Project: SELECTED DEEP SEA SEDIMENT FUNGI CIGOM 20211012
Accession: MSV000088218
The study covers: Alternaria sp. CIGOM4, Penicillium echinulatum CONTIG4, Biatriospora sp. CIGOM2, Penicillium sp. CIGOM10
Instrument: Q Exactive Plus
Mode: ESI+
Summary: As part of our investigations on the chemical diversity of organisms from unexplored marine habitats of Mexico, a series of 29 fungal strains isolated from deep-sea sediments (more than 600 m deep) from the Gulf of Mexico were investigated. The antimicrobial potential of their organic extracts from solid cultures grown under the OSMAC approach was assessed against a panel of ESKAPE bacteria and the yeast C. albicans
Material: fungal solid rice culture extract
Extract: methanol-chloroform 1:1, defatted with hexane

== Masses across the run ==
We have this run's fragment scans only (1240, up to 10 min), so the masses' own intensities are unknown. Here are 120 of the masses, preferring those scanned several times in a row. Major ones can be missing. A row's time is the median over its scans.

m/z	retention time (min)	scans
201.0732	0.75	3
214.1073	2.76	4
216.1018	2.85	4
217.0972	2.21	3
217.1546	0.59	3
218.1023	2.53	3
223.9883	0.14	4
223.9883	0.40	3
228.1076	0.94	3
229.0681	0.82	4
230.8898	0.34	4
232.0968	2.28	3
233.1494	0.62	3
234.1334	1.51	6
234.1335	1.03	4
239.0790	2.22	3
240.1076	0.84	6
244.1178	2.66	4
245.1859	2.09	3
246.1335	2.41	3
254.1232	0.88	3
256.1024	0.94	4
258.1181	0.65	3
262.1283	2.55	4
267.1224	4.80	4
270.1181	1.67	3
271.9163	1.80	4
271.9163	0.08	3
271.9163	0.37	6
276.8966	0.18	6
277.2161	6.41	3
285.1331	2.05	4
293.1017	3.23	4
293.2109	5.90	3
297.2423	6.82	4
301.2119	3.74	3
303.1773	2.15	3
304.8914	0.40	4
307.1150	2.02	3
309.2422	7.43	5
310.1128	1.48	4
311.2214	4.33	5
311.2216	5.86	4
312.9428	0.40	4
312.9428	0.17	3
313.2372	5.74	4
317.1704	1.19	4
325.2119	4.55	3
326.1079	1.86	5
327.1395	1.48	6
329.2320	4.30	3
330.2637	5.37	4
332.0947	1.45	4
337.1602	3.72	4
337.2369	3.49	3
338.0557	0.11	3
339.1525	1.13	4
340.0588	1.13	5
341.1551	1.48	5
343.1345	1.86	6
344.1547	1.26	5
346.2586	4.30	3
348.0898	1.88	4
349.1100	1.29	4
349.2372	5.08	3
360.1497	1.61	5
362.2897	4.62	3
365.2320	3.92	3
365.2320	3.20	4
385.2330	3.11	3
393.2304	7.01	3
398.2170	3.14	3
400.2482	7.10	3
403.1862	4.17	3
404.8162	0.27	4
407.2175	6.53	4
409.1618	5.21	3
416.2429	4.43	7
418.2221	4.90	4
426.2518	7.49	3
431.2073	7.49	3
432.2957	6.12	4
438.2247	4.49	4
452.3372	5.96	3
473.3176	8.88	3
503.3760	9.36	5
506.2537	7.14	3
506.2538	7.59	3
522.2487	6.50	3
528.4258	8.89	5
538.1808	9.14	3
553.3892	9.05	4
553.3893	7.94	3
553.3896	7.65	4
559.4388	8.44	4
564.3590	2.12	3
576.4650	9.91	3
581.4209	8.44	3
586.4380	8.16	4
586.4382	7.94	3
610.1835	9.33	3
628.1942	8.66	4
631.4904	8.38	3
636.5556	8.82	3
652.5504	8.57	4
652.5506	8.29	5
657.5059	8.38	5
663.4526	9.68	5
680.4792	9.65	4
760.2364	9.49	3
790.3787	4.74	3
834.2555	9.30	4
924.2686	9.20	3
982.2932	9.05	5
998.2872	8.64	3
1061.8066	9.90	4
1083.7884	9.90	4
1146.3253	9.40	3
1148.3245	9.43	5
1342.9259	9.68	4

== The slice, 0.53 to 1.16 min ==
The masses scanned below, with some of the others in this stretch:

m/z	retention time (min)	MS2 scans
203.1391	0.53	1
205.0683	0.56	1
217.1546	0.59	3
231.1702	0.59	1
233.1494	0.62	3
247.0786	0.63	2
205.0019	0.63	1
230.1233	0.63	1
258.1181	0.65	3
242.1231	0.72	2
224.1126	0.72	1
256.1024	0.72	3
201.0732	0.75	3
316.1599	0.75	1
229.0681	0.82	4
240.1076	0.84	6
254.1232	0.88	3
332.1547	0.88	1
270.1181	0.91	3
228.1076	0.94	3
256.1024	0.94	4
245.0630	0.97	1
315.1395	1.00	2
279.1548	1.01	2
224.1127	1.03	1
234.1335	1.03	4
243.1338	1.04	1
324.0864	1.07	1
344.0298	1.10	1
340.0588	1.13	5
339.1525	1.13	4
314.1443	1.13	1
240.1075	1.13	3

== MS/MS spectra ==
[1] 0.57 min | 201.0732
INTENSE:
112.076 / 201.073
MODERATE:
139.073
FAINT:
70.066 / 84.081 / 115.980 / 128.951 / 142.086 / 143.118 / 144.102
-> Not annotated.

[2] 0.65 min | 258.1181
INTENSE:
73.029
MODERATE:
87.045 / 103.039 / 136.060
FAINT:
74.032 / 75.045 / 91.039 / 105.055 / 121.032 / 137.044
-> Composition C8H20NO8+; not identified further. Another ion of the same compound would help confirm this.
Peak assignments:
  73.029 C3H5O2+
  75.045 C3H7O2+
  87.045 C4H7O2+
  91.039 C3H7O3+
  103.039 C4H7O3+
  136.060 C4H10NO4+
  137.044 C4H9O5+

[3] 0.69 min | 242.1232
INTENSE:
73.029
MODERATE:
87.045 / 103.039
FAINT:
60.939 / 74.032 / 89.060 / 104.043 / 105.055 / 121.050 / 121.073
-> C8H20NO7+; most likely C8H16O7 as [M+NH4]+. No structure assigned.
Peak assignments:
  73.029 C3H5O2+
  87.045 C4H7O2+
  103.039 C4H7O3+

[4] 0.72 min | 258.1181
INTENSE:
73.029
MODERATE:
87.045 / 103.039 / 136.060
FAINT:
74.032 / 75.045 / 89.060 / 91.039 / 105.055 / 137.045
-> Composition C8H20NO8+; not identified further. Another ion of the same compound would help confirm this.
Peak assignments:
  73.029 C3H5O2+
  87.045 C4H7O2+
  91.039 C3H7O3+
  103.039 C4H7O3+
  136.060 C4H10NO4+
  137.045 C4H9O5+

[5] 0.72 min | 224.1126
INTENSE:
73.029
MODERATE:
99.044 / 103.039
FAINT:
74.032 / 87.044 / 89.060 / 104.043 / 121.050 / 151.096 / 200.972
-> C8H18NO6+; most likely C8H14O6 as [M+NH4]+. No structure assigned.
Peak assignments:
  73.029 C3H5O2+
  99.044 C5H7O2+
  103.039 C4H7O3+
  121.050 C4H9O4+

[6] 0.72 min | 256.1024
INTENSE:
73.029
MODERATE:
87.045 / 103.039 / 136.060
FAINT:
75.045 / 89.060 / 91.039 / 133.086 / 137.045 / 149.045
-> Composition C8H18NO8+; not identified further.
Peak assignments:
  73.029 C3H5O2+
  75.045 C3H7O2+
  87.045 C4H7O2+
  89.060 C4H9O2+
  103.039 C4H7O3+

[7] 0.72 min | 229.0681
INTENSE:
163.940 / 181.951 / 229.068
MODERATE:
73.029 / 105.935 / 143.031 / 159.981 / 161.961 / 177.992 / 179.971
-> Composition C8H14NaO6+; not identified further. Another ion of the same compound would help confirm this. Much of the strong signal is not assigned to this ion.

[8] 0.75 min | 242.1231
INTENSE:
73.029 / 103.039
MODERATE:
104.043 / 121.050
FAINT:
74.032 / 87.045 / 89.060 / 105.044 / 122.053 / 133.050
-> C8H20NO7+; most likely C8H16O7 as [M+NH4]+. No structure assigned.
Peak assignments:
  73.029 C3H5O2+
  87.045 C4H7O2+
  103.039 C4H7O3+
  121.050 C4H9O4+

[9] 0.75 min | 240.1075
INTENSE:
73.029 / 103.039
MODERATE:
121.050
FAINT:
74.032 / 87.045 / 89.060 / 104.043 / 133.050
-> C8H18NO7+; most likely C8H14O7 as [M+NH4]+. No structure assigned.
Peak assignments:
  73.029 C3H5O2+
  103.039 C4H7O3+
  121.050 C4H9O4+
Chance of each structure for C8H14O7 [M+NH4]+:
  acetyloxymethoxymethoxymethoxymethyl acetate, CC(=O)OCOCOCOCOC(C)=O (0.26)
  O=C(CCO)OCOCOC(=O)CCO (in silico) (0.03)
  O=CC(OCCO)OC(C=O)OCCO (0.03)
  none of these (0.68)

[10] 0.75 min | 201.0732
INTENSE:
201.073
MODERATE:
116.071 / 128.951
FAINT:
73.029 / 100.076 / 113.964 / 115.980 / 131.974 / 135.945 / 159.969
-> Unknown.

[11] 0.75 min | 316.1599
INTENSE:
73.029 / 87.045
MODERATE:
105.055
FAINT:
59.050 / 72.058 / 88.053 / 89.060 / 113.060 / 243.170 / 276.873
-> By mass alone: 105.055 C4H9O3+, 89.060 C4H9O2+, 87.045 C4H7O2+.

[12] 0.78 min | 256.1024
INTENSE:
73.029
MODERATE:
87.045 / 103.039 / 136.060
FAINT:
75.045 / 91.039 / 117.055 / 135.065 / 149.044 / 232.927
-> Composition C8H18NO8+; not identified further.
Peak assignments:
  73.029 C3H5O2+
  87.045 C4H7O2+
  91.039 C3H7O3+
  103.039 C4H7O3+
  117.055 C5H9O3+

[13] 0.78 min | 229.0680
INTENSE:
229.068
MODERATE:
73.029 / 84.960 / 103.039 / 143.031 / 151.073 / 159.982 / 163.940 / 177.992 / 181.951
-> By mass alone: 103.039 C4H7O3+.

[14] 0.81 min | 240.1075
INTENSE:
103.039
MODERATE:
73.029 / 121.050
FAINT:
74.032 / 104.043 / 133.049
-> C8H18NO7+; most likely C8H14O7 as [M+NH4]+. No structure assigned.
Peak assignments:
  73.029 C3H5O2+
  103.039 C4H7O3+
  121.050 C4H9O4+
Chance of each structure for C8H14O7 [M+NH4]+:
  acetyloxymethoxymethoxymethoxymethyl acetate, CC(=O)OCOCOCOCOC(C)=O (0.26)
  O=C(CCO)OCOCOC(=O)CCO (in silico) (0.03)
  O=CC(OCCO)OC(C=O)OCCO (0.03)
  none of these (0.68)

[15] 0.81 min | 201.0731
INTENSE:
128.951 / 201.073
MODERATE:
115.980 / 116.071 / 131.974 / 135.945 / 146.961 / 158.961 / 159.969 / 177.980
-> Unassigned.

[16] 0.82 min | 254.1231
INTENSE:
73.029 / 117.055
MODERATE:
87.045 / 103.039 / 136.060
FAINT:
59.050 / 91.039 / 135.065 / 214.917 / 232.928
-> Composition C9H20NO7+; not identified further.
Peak assignments:
  59.050 C3H7O+
  73.029 C3H5O2+
  87.045 C4H7O2+
  91.039 C3H7O3+
  103.039 C4H7O3+
  117.055 C5H9O3+
  135.065 C5H11O4+

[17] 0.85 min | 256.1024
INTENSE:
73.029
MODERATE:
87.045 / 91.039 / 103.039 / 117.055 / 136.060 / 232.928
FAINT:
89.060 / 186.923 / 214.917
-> C8H18NO8+; most likely C8H14O8 as [M+NH4]+. No structure assigned.
Peak assignments:
  73.029 C3H5O2+
  87.045 C4H7O2+
  89.060 C4H9O2+
  91.039 C3H7O3+
  103.039 C4H7O3+
  117.055 C5H9O3+

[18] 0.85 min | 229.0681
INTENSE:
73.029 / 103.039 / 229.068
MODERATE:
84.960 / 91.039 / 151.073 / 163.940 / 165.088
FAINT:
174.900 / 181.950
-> C8H14NaO6+; most likely C8H14O6 as [M+Na]+. No structure assigned. Another ion of the same compound would help confirm this.
Peak assignments:
  73.029 C3H5O2+
  91.039 C3H7O3+
  103.039 C4H7O3+
  151.073 C7H12NaO2+
  229.068 C8H14NaO6+ precursor

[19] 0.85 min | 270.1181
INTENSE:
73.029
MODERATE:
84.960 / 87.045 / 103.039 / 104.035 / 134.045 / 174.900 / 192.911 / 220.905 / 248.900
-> By mass alone: 104.035 C3H6NO3+, 103.039 C4H7O3+, 87.045 C4H7O2+.

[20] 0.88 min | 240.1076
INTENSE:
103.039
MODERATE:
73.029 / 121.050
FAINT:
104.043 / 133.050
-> C8H18NO7+; most likely C8H14O7 as [M+NH4]+. No structure assigned.
Peak assignments:
  73.029 C3H5O2+
  103.039 C4H7O3+
  121.050 C4H9O4+
Chance of each structure for C8H14O7 [M+NH4]+:
  acetyloxymethoxymethoxymethoxymethyl acetate, CC(=O)OCOCOCOCOC(C)=O (0.26)
  O=C(CCO)OCOCOC(=O)CCO (in silico) (0.03)
  O=CC(OCCO)OC(C=O)OCCO (0.03)
  none of these (0.68)

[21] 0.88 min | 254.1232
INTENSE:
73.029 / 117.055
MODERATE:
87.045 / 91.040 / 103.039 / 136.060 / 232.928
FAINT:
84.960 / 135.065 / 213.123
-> C9H20NO7+; most likely C9H16O7 as [M+NH4]+. No structure assigned.
Peak assignments:
  73.029 C3H5O2+
  87.045 C4H7O2+
  91.040 C3H7O3+
  103.039 C4H7O3+
  117.055 C5H9O3+
  135.065 C5H11O4+

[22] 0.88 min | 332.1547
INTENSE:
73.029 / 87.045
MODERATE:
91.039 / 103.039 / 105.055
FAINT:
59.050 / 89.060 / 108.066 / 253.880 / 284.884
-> By mass alone: 105.055 C4H9O3+, 103.039 C4H7O3+, 91.039 C3H7O3+, 89.060 C4H9O2+, 87.045 C4H7O2+.

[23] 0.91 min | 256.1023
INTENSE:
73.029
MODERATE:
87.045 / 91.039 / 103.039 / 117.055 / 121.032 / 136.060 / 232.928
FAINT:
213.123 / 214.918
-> C8H18NO8+; most likely C8H14O8 as [M+NH4]+. No structure assigned.
Peak assignments:
  73.029 C3H5O2+
  87.045 C4H7O2+
  91.039 C3H7O3+
  103.039 C4H7O3+
  117.055 C5H9O3+

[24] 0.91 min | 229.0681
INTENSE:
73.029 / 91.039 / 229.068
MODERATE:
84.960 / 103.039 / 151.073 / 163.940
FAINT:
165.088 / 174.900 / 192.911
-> C8H14NaO6+; most likely C8H14O6 as [M+Na]+. No structure assigned. Another ion of the same compound would help confirm this.
Peak assignments:
  73.029 C3H5O2+
  91.039 C3H7O3+
  103.039 C4H7O3+
  151.073 C7H12NaO2+
  229.068 C8H14NaO6+ precursor

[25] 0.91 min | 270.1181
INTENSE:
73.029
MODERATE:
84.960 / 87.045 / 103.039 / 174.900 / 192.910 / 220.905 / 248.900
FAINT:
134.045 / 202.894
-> By mass alone: 103.039 C4H7O3+, 87.045 C4H7O2+.

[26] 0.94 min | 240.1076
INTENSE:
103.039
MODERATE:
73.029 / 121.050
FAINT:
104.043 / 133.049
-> C8H18NO7+; most likely C8H14O7 as [M+NH4]+. No structure assigned.
Peak assignments:
  73.029 C3H5O2+
  103.039 C4H7O3+
  121.050 C4H9O4+
Chance of each structure for C8H14O7 [M+NH4]+:
  acetyloxymethoxymethoxymethoxymethyl acetate, CC(=O)OCOCOCOCOC(C)=O (0.26)
  O=C(CCO)OCOCOC(=O)CCO (in silico) (0.03)
  O=CC(OCCO)OC(C=O)OCCO (0.03)
  none of these (0.68)

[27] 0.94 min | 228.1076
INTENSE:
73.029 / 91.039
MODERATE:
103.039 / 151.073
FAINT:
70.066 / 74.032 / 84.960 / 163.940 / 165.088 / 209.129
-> C7H18NO7+; most likely C7H14O7 as [M+NH4]+. No structure assigned.
Peak assignments:
  73.029 C3H5O2+
  91.039 C3H7O3+
  103.039 C4H7O3+

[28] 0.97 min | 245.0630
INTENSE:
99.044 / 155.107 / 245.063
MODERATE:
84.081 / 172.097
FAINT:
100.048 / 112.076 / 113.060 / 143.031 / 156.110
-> By mass alone: 113.060 C6H9O2+, 99.044 C5H7O2+.

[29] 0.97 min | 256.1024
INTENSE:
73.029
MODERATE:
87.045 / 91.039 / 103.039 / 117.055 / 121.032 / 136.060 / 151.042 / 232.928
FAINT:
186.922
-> C8H18NO8+; most likely C8H14O8 as [M+NH4]+. No structure assigned.
Peak assignments:
  73.029 C3H5O2+
  87.045 C4H7O2+
  91.039 C3H7O3+
  103.039 C4H7O3+
  117.055 C5H9O3+

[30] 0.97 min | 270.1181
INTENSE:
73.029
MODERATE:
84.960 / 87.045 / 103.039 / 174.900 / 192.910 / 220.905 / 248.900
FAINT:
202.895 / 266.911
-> By mass alone: 103.039 C4H7O3+, 87.045 C4H7O2+.

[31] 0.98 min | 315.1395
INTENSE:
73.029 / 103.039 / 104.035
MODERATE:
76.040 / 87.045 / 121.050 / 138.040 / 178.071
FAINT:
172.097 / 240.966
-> By mass alone: 121.050 C4H9O4+, 104.035 C3H6NO3+, 103.039 C4H7O3+, 87.045 C4H7O2+, 76.040 C2H6NO2+.

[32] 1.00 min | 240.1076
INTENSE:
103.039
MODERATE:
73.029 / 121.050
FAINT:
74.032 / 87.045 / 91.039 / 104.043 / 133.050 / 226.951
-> C8H18NO7+; most likely C8H14O7 as [M+NH4]+. No structure assigned.
Peak assignments:
  73.029 C3H5O2+
  103.039 C4H7O3+
  121.050 C4H9O4+
Chance of each structure for C8H14O7 [M+NH4]+:
  acetyloxymethoxymethoxymethoxymethyl acetate, CC(=O)OCOCOCOCOC(C)=O (0.26)
  O=C(CCO)OCOCOC(=O)CCO (in silico) (0.03)
  O=CC(OCCO)OC(C=O)OCCO (0.03)
  none of these (0.68)

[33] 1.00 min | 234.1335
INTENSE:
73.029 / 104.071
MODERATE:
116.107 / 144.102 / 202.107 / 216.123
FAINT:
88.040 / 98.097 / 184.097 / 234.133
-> C10H20NO5+; most likely C10H19NO5 as [M+H]+. No structure assigned. Likely class: Carboxylic acids and derivatives.
Peak assignments:
  73.029 C3H5O2+
  88.040 C3H6NO2+
  98.097 C6H12N+
  104.071 C4H10NO2+
  116.107 C6H14NO+
  144.102 C7H14NO2+
  184.097 C9H14NO3+
  202.107 C9H16NO4+
  216.123 C10H18NO4+
  234.133 C10H20NO5+ precursor
Chance of each structure for C10H19NO5 [M+H]+:
  Methyl pantothenate, COC(=O)CCNC(=O)C(O)C(C)(C)CO (0.47)
  none of these (0.53)

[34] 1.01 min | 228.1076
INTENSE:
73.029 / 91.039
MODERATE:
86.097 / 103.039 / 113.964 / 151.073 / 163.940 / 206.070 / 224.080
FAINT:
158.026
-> C7H18NO7+; most likely C7H14O7 as [M+NH4]+. No structure assigned.
Peak assignments:
  73.029 C3H5O2+
  91.039 C3H7O3+
  103.039 C4H7O3+

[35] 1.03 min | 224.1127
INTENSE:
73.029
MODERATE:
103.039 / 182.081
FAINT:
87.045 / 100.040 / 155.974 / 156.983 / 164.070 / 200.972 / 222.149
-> C8H18NO6+; most likely C8H14O6 as [M+NH4]+. No structure assigned. A better scan would help confirm this.
Peak assignments:
  73.029 C3H5O2+
  87.045 C4H7O2+
  103.039 C4H7O3+
Chance of each structure for C8H14O6 [M+NH4]+:
  2-[2-(2-formyloxyethoxy)ethoxy]ethyl formate, O=COCCOCCOCCOC=O (0.15)
  2-[2-(1,3-dioxolan-2-yloxy)ethoxy]-1,3-dioxolane, C1COC(OCCOC2OCCO2)O1 (0.06)
  none of these (0.79)

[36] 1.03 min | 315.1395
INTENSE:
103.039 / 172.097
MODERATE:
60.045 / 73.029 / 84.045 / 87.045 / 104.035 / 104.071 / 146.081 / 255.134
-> By mass alone: 146.081 C6H12NO3+, 104.071 C4H10NO2+, 104.035 C3H6NO3+, 103.039 C4H7O3+, 87.045 C4H7O2+, 84.045 C4H6NO+.

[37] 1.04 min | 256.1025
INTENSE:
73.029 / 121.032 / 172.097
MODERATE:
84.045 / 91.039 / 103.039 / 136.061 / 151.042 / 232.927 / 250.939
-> Composition C8H18NO8+; not identified further.
Peak assignments:
  73.029 C3H5O2+
  91.039 C3H7O3+
  103.039 C4H7O3+

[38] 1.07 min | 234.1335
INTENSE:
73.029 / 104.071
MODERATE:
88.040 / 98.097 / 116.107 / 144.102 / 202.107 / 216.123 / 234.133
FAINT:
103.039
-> C10H20NO5+; most likely C10H19NO5 as [M+H]+. No structure assigned. Likely class: Carboxylic acids and derivatives.
Peak assignments:
  73.029 C3H5O2+
  88.040 C3H6NO2+
  98.097 C6H12N+
  103.039 C4H7O3+
  104.071 C4H10NO2+
  116.107 C6H14NO+
  144.102 C7H14NO2+
  202.107 C9H16NO4+
  216.123 C10H18NO4+
  234.133 C10H20NO5+ precursor
Chance of each structure for C10H19NO5 [M+H]+:
  Methyl pantothenate, COC(=O)CCNC(=O)C(O)C(C)(C)CO (0.47)
  none of these (0.53)

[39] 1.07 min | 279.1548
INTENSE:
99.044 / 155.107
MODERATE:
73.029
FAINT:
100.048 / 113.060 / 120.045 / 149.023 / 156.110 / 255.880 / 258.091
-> By mass alone: 155.107 C9H15O2+, 99.044 C5H7O2+.

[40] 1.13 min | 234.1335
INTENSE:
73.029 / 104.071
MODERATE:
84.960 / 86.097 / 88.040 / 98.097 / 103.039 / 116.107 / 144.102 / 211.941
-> C10H20NO5+; most likely C10H19NO5 as [M+H]+. No structure assigned. Likely class: Carboxylic acids and derivatives.
Peak assignments:
  73.029 C3H5O2+
  86.097 C5H12N+
  88.040 C3H6NO2+
  98.097 C6H12N+
  103.039 C4H7O3+
  104.071 C4H10NO2+
  116.107 C6H14NO+
  144.102 C7H14NO2+
Chance of each structure for C10H19NO5 [M+H]+:
  Methyl pantothenate, COC(=O)CCNC(=O)C(O)C(C)(C)CO (0.47)
  none of these (0.53)

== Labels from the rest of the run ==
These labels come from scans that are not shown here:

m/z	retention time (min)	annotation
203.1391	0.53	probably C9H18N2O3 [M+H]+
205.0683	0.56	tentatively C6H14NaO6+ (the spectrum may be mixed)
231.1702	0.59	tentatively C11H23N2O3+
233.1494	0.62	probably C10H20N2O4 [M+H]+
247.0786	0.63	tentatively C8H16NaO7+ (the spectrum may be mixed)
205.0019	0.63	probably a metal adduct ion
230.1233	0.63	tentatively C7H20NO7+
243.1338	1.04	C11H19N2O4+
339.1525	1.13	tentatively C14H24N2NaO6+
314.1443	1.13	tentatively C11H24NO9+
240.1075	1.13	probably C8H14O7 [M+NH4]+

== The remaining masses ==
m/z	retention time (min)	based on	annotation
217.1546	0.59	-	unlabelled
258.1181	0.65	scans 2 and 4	probably C8H20NO8+
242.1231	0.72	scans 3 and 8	probably C8H16O7 [M+NH4]+
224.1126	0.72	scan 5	probably C8H14O6 [M+NH4]+
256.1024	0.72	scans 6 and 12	C8H18NO8+
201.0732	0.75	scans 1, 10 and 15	unlabelled
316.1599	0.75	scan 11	unlabelled
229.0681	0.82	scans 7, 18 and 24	probably C8H14O6 [M+Na]+
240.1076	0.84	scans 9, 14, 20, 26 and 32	probably C8H14O7 [M+NH4]+
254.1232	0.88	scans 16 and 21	probably C9H16O7 [M+NH4]+
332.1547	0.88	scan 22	unlabelled
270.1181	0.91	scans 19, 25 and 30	unlabelled
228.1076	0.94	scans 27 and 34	probably C7H14O7 [M+NH4]+
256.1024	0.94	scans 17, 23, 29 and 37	probably C8H14O8 [M+NH4]+
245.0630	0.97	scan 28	unlabelled
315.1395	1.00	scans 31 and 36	unlabelled
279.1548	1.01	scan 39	unlabelled
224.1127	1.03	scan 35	probably C8H14O6 [M+NH4]+
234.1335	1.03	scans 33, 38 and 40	probably C10H19NO5 [M+H]+
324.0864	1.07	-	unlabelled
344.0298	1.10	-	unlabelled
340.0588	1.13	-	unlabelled